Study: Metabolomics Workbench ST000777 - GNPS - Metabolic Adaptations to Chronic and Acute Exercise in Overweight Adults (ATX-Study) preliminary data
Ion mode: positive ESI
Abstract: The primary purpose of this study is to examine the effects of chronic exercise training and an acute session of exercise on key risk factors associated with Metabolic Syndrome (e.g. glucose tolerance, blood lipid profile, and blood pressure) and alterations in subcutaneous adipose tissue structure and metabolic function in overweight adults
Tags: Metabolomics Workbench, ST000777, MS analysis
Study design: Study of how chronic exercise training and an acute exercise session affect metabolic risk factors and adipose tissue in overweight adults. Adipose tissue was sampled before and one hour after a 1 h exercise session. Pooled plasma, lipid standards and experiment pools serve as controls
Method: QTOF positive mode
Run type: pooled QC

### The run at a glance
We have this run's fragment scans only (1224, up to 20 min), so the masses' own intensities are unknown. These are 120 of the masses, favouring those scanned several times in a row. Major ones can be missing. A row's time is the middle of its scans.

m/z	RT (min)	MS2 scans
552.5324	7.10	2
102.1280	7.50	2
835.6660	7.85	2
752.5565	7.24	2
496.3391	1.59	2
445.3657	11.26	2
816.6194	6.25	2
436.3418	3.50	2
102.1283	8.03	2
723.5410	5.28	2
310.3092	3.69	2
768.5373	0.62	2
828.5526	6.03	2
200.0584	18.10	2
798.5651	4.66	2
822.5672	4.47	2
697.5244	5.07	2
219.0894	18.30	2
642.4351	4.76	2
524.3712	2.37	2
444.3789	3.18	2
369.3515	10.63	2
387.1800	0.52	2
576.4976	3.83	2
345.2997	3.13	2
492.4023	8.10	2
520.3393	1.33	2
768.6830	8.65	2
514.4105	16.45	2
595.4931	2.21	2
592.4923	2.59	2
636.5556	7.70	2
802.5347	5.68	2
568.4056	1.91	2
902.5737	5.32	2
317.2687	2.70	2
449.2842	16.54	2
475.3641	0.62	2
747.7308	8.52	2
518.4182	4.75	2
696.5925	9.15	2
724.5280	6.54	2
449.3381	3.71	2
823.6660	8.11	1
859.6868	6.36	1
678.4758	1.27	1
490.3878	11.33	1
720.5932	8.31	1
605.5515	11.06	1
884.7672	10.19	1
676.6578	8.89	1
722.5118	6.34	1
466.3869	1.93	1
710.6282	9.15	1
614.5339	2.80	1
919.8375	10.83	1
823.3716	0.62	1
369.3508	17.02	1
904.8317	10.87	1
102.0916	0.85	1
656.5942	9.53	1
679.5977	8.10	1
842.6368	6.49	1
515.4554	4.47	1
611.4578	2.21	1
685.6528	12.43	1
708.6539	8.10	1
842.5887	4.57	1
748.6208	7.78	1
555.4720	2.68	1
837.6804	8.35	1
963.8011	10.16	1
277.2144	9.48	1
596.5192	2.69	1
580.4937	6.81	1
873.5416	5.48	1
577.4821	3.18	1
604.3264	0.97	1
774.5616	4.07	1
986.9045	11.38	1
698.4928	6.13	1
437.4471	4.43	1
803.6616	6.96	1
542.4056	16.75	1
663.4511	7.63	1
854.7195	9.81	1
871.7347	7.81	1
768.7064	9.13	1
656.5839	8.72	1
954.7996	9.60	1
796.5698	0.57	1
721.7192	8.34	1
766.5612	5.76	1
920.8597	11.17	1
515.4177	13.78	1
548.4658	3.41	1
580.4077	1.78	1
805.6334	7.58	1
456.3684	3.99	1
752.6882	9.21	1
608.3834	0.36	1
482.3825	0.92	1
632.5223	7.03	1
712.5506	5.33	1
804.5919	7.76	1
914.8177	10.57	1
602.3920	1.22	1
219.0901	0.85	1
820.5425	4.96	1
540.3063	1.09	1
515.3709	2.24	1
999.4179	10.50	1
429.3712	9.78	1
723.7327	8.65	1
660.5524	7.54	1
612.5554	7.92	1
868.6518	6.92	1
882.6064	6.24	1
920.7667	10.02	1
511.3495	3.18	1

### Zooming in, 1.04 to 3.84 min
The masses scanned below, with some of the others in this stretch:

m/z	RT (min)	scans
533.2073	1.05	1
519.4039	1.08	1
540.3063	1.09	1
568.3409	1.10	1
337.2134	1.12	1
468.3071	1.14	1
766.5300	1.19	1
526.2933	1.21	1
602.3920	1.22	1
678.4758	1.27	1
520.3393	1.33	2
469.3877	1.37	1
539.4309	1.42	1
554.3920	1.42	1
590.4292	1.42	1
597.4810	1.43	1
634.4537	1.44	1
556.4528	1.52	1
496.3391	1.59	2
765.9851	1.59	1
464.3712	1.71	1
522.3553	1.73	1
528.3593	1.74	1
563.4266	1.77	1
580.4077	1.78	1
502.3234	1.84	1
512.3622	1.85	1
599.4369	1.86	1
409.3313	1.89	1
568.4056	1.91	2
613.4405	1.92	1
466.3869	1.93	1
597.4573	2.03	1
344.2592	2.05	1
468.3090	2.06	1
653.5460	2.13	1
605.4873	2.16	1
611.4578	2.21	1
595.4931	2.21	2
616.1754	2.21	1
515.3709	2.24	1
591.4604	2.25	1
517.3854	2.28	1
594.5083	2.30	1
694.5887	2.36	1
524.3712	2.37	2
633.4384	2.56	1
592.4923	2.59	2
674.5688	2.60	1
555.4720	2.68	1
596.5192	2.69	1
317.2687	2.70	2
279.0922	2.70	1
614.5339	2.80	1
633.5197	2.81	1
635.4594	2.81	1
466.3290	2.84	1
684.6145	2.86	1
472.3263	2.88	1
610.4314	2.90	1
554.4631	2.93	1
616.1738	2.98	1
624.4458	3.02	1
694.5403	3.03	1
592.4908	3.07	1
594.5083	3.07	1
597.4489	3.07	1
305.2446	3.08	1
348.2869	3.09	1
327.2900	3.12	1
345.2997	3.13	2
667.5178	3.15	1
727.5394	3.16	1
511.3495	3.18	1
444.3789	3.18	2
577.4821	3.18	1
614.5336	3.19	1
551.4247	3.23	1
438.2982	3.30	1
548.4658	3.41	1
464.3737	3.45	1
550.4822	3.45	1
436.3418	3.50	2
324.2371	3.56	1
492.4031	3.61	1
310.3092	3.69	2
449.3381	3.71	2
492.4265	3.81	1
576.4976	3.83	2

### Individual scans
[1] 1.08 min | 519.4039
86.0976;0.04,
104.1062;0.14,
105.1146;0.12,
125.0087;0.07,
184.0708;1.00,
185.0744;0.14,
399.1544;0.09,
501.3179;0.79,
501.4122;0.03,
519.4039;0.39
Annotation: Small ions: 105.1146 C3H13N4+, 104.1062 C5H14NO+. Formula: undetermined. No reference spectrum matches.

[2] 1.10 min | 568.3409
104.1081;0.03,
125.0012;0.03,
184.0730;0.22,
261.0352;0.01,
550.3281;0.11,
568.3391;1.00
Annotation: Level 3: LPC 22:6 | C30H50NO7P | [M+H]+.
Assigned peaks: m/z 104.1081 C5H14NO+; m/z 184.0730 C5H15NO4P+; m/z 550.3281 C30H49NO6P+ (H2O lost); m/z 568.3391 C30H51NO7P+ (precursor)

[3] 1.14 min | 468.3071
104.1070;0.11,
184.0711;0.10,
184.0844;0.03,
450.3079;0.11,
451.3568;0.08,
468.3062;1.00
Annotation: The ion is C22H47NO7P+.

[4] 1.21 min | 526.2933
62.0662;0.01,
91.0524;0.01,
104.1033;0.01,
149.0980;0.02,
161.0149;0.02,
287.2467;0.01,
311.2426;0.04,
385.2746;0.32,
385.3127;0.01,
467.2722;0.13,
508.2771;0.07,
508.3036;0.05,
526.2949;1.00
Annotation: Fragments are those of a lysophosphatidylethanolamine. Mass fits LPE 22:6, C27H44NO7P, as [M+H]+.
Assigned peaks: m/z 385.2746 C25H37O3+ (C2H8NO4P lost); m/z 526.2949 C27H45NO7P+ (precursor)

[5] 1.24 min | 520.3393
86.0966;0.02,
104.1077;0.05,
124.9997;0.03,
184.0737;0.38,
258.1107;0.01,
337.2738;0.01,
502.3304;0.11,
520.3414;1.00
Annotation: Level 3: LPC 18:2 | C26H50NO7P | [M+H]+.
Assigned peaks: m/z 86.0966 C5H12N+; m/z 104.1077 C5H14NO+; m/z 124.9997 C2H6O4P+; m/z 184.0737 C5H15NO4P+; m/z 502.3304 C26H49NO6P+ (H2O lost); m/z 520.3414 C26H51NO7P+ (precursor)

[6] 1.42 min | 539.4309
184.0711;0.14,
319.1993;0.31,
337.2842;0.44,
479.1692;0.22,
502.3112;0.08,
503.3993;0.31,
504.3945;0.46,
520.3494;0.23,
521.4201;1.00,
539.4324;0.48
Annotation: Mass differences fit H2O to 521.4201, H2O + NH3 to 504.3945. Tentative formulas, best first: C33H55N4O2+ 0.15. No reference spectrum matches.

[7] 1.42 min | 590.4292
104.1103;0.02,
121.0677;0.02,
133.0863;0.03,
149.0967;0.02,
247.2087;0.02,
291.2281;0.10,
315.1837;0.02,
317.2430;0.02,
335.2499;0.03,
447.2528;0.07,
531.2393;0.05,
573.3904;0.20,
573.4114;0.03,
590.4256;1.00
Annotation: Small ions: 149.0967 C10H13O+, 133.0863 C6H13O3+. Possible markers: 133.0863 (polyethylene glycol unit). Formula: undetermined. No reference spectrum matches.

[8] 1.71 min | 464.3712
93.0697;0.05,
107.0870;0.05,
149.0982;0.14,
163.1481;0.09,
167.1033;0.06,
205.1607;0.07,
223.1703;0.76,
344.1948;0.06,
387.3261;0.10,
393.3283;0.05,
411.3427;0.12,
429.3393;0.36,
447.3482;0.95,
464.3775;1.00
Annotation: Mass differences fit NH3 to 447.3482. Tentative formulas, best first: C28H50NO4+ 0.90. Assuming C28H50NO4+: peaks explained: 447.3482 C28H47O4+, 429.3393 C28H45O3+, 387.3261 C26H43O2+, 223.1703 C14H23O2+, 163.1481 C12H19+, 93.0697 C7H9+. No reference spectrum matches.

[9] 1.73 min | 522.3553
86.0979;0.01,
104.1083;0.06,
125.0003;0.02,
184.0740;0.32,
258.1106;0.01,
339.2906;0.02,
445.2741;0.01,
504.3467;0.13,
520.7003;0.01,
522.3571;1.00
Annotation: LPC 18:1, C26H52NO7P, [M+H]+; lysophosphatidylcholine by its class-specific fragments.
Assigned peaks: m/z 125.0003 C2H6O4P+; m/z 184.0740 C5H15NO4P+; m/z 339.2906 C21H39O3+ (C5H14NO4P lost); m/z 504.3467 C26H51NO6P+ (H2O lost); m/z 522.3571 C26H53NO7P+ (precursor)

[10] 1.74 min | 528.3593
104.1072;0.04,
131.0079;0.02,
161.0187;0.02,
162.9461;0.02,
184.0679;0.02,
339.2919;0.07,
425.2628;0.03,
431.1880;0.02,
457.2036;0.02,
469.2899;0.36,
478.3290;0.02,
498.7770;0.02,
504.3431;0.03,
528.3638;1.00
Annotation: Mass differences fit C3H9N to 469.2899. Small ions: 104.1072 C5H14NO+. Formula: undetermined. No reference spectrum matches.

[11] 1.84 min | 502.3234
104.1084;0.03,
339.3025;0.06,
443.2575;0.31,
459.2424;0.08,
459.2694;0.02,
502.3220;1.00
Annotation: Tentative composition C23H44N5O7+. This spectrum alone may not be enough to confirm it.

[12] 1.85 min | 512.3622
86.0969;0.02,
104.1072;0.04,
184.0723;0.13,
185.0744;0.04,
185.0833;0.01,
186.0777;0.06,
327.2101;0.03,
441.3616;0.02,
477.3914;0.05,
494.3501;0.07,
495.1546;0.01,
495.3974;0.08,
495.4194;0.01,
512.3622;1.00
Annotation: Small ions: 104.1072 C5H14NO+, 86.0969 C5H12N+. Possible markers: 104.1072 (choline). Formula: undetermined. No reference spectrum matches.

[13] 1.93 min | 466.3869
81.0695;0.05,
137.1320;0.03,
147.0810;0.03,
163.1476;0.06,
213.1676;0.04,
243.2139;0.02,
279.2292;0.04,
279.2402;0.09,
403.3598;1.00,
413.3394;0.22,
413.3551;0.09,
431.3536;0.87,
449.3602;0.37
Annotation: The ion is C28H52NO4+. (p = 1.00).
Assigned peaks: m/z 81.0695 C6H9+; m/z 163.1476 C12H19+; m/z 403.3598 C27H47O2+ (CH5NO2 lost); m/z 413.3394 C28H45O2+ (2 H2O + NH3 lost); m/z 431.3536 C28H47O3+ (H2O + NH3 lost); m/z 449.3602 C28H49O4+ (NH3 lost)

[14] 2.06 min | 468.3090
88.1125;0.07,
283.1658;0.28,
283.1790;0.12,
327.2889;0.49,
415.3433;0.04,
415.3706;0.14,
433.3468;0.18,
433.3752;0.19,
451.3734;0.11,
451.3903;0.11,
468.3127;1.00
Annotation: Fragments are those of a lysophosphatidylethanolamine. Mass fits LPE 17:0, C22H46NO7P, as [M+H]+.
Assigned peaks: m/z 88.1125 C5H14N+; m/z 283.1658 C12H28O5P+ (C10H19NO2 lost); m/z 327.2889 C20H39O3+ (C2H8NO4P lost); m/z 468.3127 C22H47NO7P+ (precursor)

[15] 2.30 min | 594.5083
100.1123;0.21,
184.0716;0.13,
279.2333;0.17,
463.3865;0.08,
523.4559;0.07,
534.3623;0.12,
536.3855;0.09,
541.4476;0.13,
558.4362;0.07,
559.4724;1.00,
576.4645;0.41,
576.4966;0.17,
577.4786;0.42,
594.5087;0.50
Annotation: Tentative composition C36H68NO5+. (p = 0.60).
Assigned peaks: m/z 100.1123 C6H14N+; m/z 279.2333 C18H31O2+; m/z 559.4724 C36H63O4+ (H2O + NH3 lost); m/z 576.4966 C36H66NO4+ (H2O lost); m/z 594.5087 C36H68NO5+ (precursor)

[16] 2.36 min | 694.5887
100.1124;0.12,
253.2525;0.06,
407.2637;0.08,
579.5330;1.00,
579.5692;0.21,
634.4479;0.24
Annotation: Small ions: 100.1124 C6H14N+. Tentative formulas, best first: C42H81NO4P+ 0.13. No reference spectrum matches.

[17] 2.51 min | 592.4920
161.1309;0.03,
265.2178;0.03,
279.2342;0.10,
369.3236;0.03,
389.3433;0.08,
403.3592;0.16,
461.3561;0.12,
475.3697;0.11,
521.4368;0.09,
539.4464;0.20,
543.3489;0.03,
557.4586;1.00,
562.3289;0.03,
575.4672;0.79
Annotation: Ion C36H66NO5+, likely [M+NH4]+ of C36H62O5; structure open. (p = 0.91).
Assigned peaks: m/z 389.3433 C26H45O2+; m/z 403.3592 C27H47O2+ (C9H19NO3 lost); m/z 521.4368 C36H57O2+; m/z 539.4464 C36H59O3+ (2 H2O + NH3 lost); m/z 557.4586 C36H61O4+ (H2O + NH3 lost); m/z 575.4672 C36H63O5+ (NH3 lost)

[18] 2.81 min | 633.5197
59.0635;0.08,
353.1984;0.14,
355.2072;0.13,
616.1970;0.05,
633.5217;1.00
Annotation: Tentative composition C38H69N2O5+. This ion alone may not settle the call.

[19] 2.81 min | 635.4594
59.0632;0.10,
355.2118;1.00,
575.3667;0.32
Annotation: Tentative composition C36H68KO6+. This ion alone may not settle the call.

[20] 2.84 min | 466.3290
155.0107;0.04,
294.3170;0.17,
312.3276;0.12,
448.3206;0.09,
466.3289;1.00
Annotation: Ion C23H49NO6P+, likely [M+H]+ of C23H48NO6P; structure open. (p = 0.98).
Assigned peaks: m/z 155.0107 C3H8O5P+; m/z 294.3170 C20H40N+ (C3H9O6P lost); m/z 312.3276 C20H42NO+ (C3H7O5P lost); m/z 448.3206 C23H47NO5P+ (H2O lost); m/z 466.3289 C23H49NO6P+ (precursor)

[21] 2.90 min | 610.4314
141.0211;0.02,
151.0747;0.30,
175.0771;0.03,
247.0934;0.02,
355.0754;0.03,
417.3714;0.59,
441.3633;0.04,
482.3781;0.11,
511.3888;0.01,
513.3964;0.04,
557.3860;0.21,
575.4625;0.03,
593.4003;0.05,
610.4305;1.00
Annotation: Ion C34H60NO8+, likely [M+NH4]+ of C34H56O8; structure open. (p = 0.99).
Assigned peaks: m/z 151.0747 C9H11O2+; m/z 417.3714 C28H49O2+ (C6H11NO6 lost); m/z 482.3781 C32H50O3+•; m/z 513.3964 C33H53O4+; m/z 557.3860 C34H53O6+ (2 H2O + NH3 lost); m/z 610.4305 C34H60NO8+ (precursor)
Chance of each structure for C34H56O8 [M+NH4]+: Cc1c(OC2OC(C(=O)O)C(O)C(O)C2O)cc2c(c1C)OC(C)(CCCC(C)CCCC(C)CCCC(C)C)CC2 (in silico), p=0.19; none of these, p=0.81

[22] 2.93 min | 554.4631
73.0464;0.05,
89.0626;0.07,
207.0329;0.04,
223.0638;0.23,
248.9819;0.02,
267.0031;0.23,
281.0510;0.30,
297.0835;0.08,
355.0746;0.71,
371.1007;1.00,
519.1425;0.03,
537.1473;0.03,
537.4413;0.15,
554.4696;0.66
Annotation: Reads as siloxane background ion. (p = 0.95)

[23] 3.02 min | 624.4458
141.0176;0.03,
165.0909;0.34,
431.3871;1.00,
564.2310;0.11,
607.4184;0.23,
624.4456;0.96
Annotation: Ion C35H62NO8+, likely [M+NH4]+ of C35H58O8; structure open. (p = 1.00). Likely class: Prenol lipids.
Assigned peaks: m/z 165.0909 C10H13O2+; m/z 431.3871 C29H51O2+ (C6H11NO6 lost); m/z 607.4184 C35H59O8+ (NH3 lost); m/z 624.4456 C35H62NO8+ (precursor)
Chance of each structure for C35H58O8 [M+NH4]+: Cc1c(C)c2c(c(C)c1OC1OC(C(=O)O)C(O)C(O)C1O)CCC(C)(CCCC(C)CCCC(C)CCCC(C)C)O2 (in silico), p=0.23; none of these, p=0.77

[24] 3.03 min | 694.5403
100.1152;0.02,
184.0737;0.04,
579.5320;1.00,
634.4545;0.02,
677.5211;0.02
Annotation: Tentative composition C37H77NO8P+.

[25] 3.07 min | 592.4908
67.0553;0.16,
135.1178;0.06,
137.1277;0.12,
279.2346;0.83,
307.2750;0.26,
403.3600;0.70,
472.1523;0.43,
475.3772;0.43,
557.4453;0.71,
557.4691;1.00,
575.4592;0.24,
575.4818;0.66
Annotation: Small ions: 135.1178 C10H15+, 67.0553 C5H7+. Formula: undetermined. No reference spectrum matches.

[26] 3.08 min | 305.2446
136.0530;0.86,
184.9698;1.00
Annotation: The ion is C18H34NaO2+. This ion alone may not settle the call.

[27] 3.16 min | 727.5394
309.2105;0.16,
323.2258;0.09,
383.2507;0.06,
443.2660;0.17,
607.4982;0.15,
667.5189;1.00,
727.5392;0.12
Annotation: Mass differences fit C2H4O2 to 667.5189. Tentative formulas, best first: C38H81O8P2+ 0.17. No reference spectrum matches.

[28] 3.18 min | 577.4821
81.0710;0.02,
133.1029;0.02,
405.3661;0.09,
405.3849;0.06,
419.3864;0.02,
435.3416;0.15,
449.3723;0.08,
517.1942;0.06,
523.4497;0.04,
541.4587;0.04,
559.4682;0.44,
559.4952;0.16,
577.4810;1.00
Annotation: Tentative composition C36H65O5+. A better scan would help confirm this.

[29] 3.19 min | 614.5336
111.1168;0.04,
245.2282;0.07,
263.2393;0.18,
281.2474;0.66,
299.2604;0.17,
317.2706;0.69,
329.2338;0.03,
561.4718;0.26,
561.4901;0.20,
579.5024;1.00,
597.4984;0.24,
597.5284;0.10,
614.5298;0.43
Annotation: Ion C36H72NO6+, likely [M+NH4]+ of C36H68O6; structure open. (p = 0.88).
Assigned peaks: m/z 111.1168 C8H15+; m/z 245.2282 C18H29+; m/z 281.2474 C18H33O2+; m/z 299.2604 C21H33N+•; m/z 317.2706 C18H37O4+; m/z 561.4901 C36H65O4+ (2 H2O + NH3 lost); m/z 579.5024 C36H67O5+ (H2O + NH3 lost); m/z 614.5298 C36H72NO6+ (precursor)

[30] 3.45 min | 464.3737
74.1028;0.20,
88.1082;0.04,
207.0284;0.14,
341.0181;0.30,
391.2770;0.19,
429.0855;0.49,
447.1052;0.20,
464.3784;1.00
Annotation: Reads as siloxane background ion. A better scan would help confirm this. (p = 0.93)

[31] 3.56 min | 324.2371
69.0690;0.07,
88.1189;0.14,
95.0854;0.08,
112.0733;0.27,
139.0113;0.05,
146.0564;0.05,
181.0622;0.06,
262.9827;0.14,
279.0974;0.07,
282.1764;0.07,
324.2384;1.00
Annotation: Small ions: 95.0854 C7H11+, 69.0690 C5H9+. Formula: undetermined. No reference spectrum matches.

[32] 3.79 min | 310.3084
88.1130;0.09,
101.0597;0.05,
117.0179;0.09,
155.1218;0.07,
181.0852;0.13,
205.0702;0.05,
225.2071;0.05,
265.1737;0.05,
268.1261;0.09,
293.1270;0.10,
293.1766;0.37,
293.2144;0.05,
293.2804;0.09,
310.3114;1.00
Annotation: Small ions: 88.1130 C5H14N+. Formula: undetermined. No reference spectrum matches.

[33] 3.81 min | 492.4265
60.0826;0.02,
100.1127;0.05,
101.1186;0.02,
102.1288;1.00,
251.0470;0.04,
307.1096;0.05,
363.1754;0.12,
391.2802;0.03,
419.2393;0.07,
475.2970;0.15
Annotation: Small ions: 102.1288 C6H16N+. Tentative formulas, best first: C27H58NO6+ 0.15. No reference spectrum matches.

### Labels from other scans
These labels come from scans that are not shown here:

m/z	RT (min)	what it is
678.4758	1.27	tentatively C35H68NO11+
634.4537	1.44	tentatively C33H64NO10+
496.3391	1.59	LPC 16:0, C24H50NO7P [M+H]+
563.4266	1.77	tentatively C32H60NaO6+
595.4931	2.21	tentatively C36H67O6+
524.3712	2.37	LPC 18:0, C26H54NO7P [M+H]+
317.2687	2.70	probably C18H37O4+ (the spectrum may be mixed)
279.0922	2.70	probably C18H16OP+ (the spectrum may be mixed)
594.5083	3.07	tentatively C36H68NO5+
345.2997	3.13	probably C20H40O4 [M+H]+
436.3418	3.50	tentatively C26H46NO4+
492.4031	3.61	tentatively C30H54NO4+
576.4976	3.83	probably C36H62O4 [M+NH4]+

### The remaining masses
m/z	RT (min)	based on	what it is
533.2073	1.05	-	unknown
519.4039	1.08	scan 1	unknown
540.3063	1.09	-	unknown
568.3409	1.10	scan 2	LPC 22:6, C30H50NO7P [M+H]+
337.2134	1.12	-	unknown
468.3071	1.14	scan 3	probably C22H47NO7P+
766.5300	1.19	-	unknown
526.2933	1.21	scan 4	LPE 22:6, C27H44NO7P [M+H]+
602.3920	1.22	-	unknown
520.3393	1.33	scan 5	LPC 18:2, C26H50NO7P [M+H]+
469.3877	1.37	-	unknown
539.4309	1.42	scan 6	unknown
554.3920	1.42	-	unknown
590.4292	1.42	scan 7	unknown
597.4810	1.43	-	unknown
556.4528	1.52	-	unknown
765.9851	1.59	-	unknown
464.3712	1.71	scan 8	unknown
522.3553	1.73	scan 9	LPC 18:1, C26H52NO7P [M+H]+
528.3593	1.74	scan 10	unknown
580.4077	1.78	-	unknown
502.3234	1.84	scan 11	tentatively C23H44N5O7+
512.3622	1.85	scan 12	unknown
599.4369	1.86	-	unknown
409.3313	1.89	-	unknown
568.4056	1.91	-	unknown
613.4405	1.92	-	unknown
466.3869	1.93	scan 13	C28H52NO4+
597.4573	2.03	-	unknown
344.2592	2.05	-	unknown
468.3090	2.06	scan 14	LPE 17:0, C22H46NO7P [M+H]+
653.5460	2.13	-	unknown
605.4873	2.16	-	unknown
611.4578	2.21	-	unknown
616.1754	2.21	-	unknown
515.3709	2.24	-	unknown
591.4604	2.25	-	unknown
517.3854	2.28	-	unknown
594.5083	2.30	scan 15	tentatively C36H68NO5+
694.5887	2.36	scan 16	unknown
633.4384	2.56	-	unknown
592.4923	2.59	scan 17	probably C36H62O5 [M+NH4]+
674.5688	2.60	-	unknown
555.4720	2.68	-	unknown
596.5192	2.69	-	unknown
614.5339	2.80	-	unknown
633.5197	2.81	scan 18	tentatively C38H69N2O5+
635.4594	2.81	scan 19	tentatively C36H68KO6+
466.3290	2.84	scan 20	probably C23H48NO6P [M+H]+
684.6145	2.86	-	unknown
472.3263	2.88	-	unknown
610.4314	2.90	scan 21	probably C34H56O8 [M+NH4]+
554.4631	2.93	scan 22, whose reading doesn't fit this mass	unknown
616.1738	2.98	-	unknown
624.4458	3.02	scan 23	probably C35H58O8 [M+NH4]+
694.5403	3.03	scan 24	tentatively C37H77NO8P+
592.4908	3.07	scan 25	unknown
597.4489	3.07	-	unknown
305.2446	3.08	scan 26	probably C18H34NaO2+
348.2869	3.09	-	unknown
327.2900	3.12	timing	probably [M+H-H2O]+ of the molecule that gives 345.2997 (C20H40O4)
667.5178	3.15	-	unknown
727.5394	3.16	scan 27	unknown
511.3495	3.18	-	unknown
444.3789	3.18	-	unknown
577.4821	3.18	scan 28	tentatively C36H65O5+
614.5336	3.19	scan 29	probably C36H68O6 [M+NH4]+
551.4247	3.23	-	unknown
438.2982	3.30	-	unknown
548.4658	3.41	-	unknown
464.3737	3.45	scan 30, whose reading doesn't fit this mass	unknown
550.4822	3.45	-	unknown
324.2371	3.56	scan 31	unknown
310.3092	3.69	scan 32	unknown
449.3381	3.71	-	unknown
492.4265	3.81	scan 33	unknown

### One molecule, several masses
- At 3.13 min, 2 masses probably come from one molecule, C20H40O4: 345.2997 [M+H]+ and 327.2900 [M+H-H2O]+.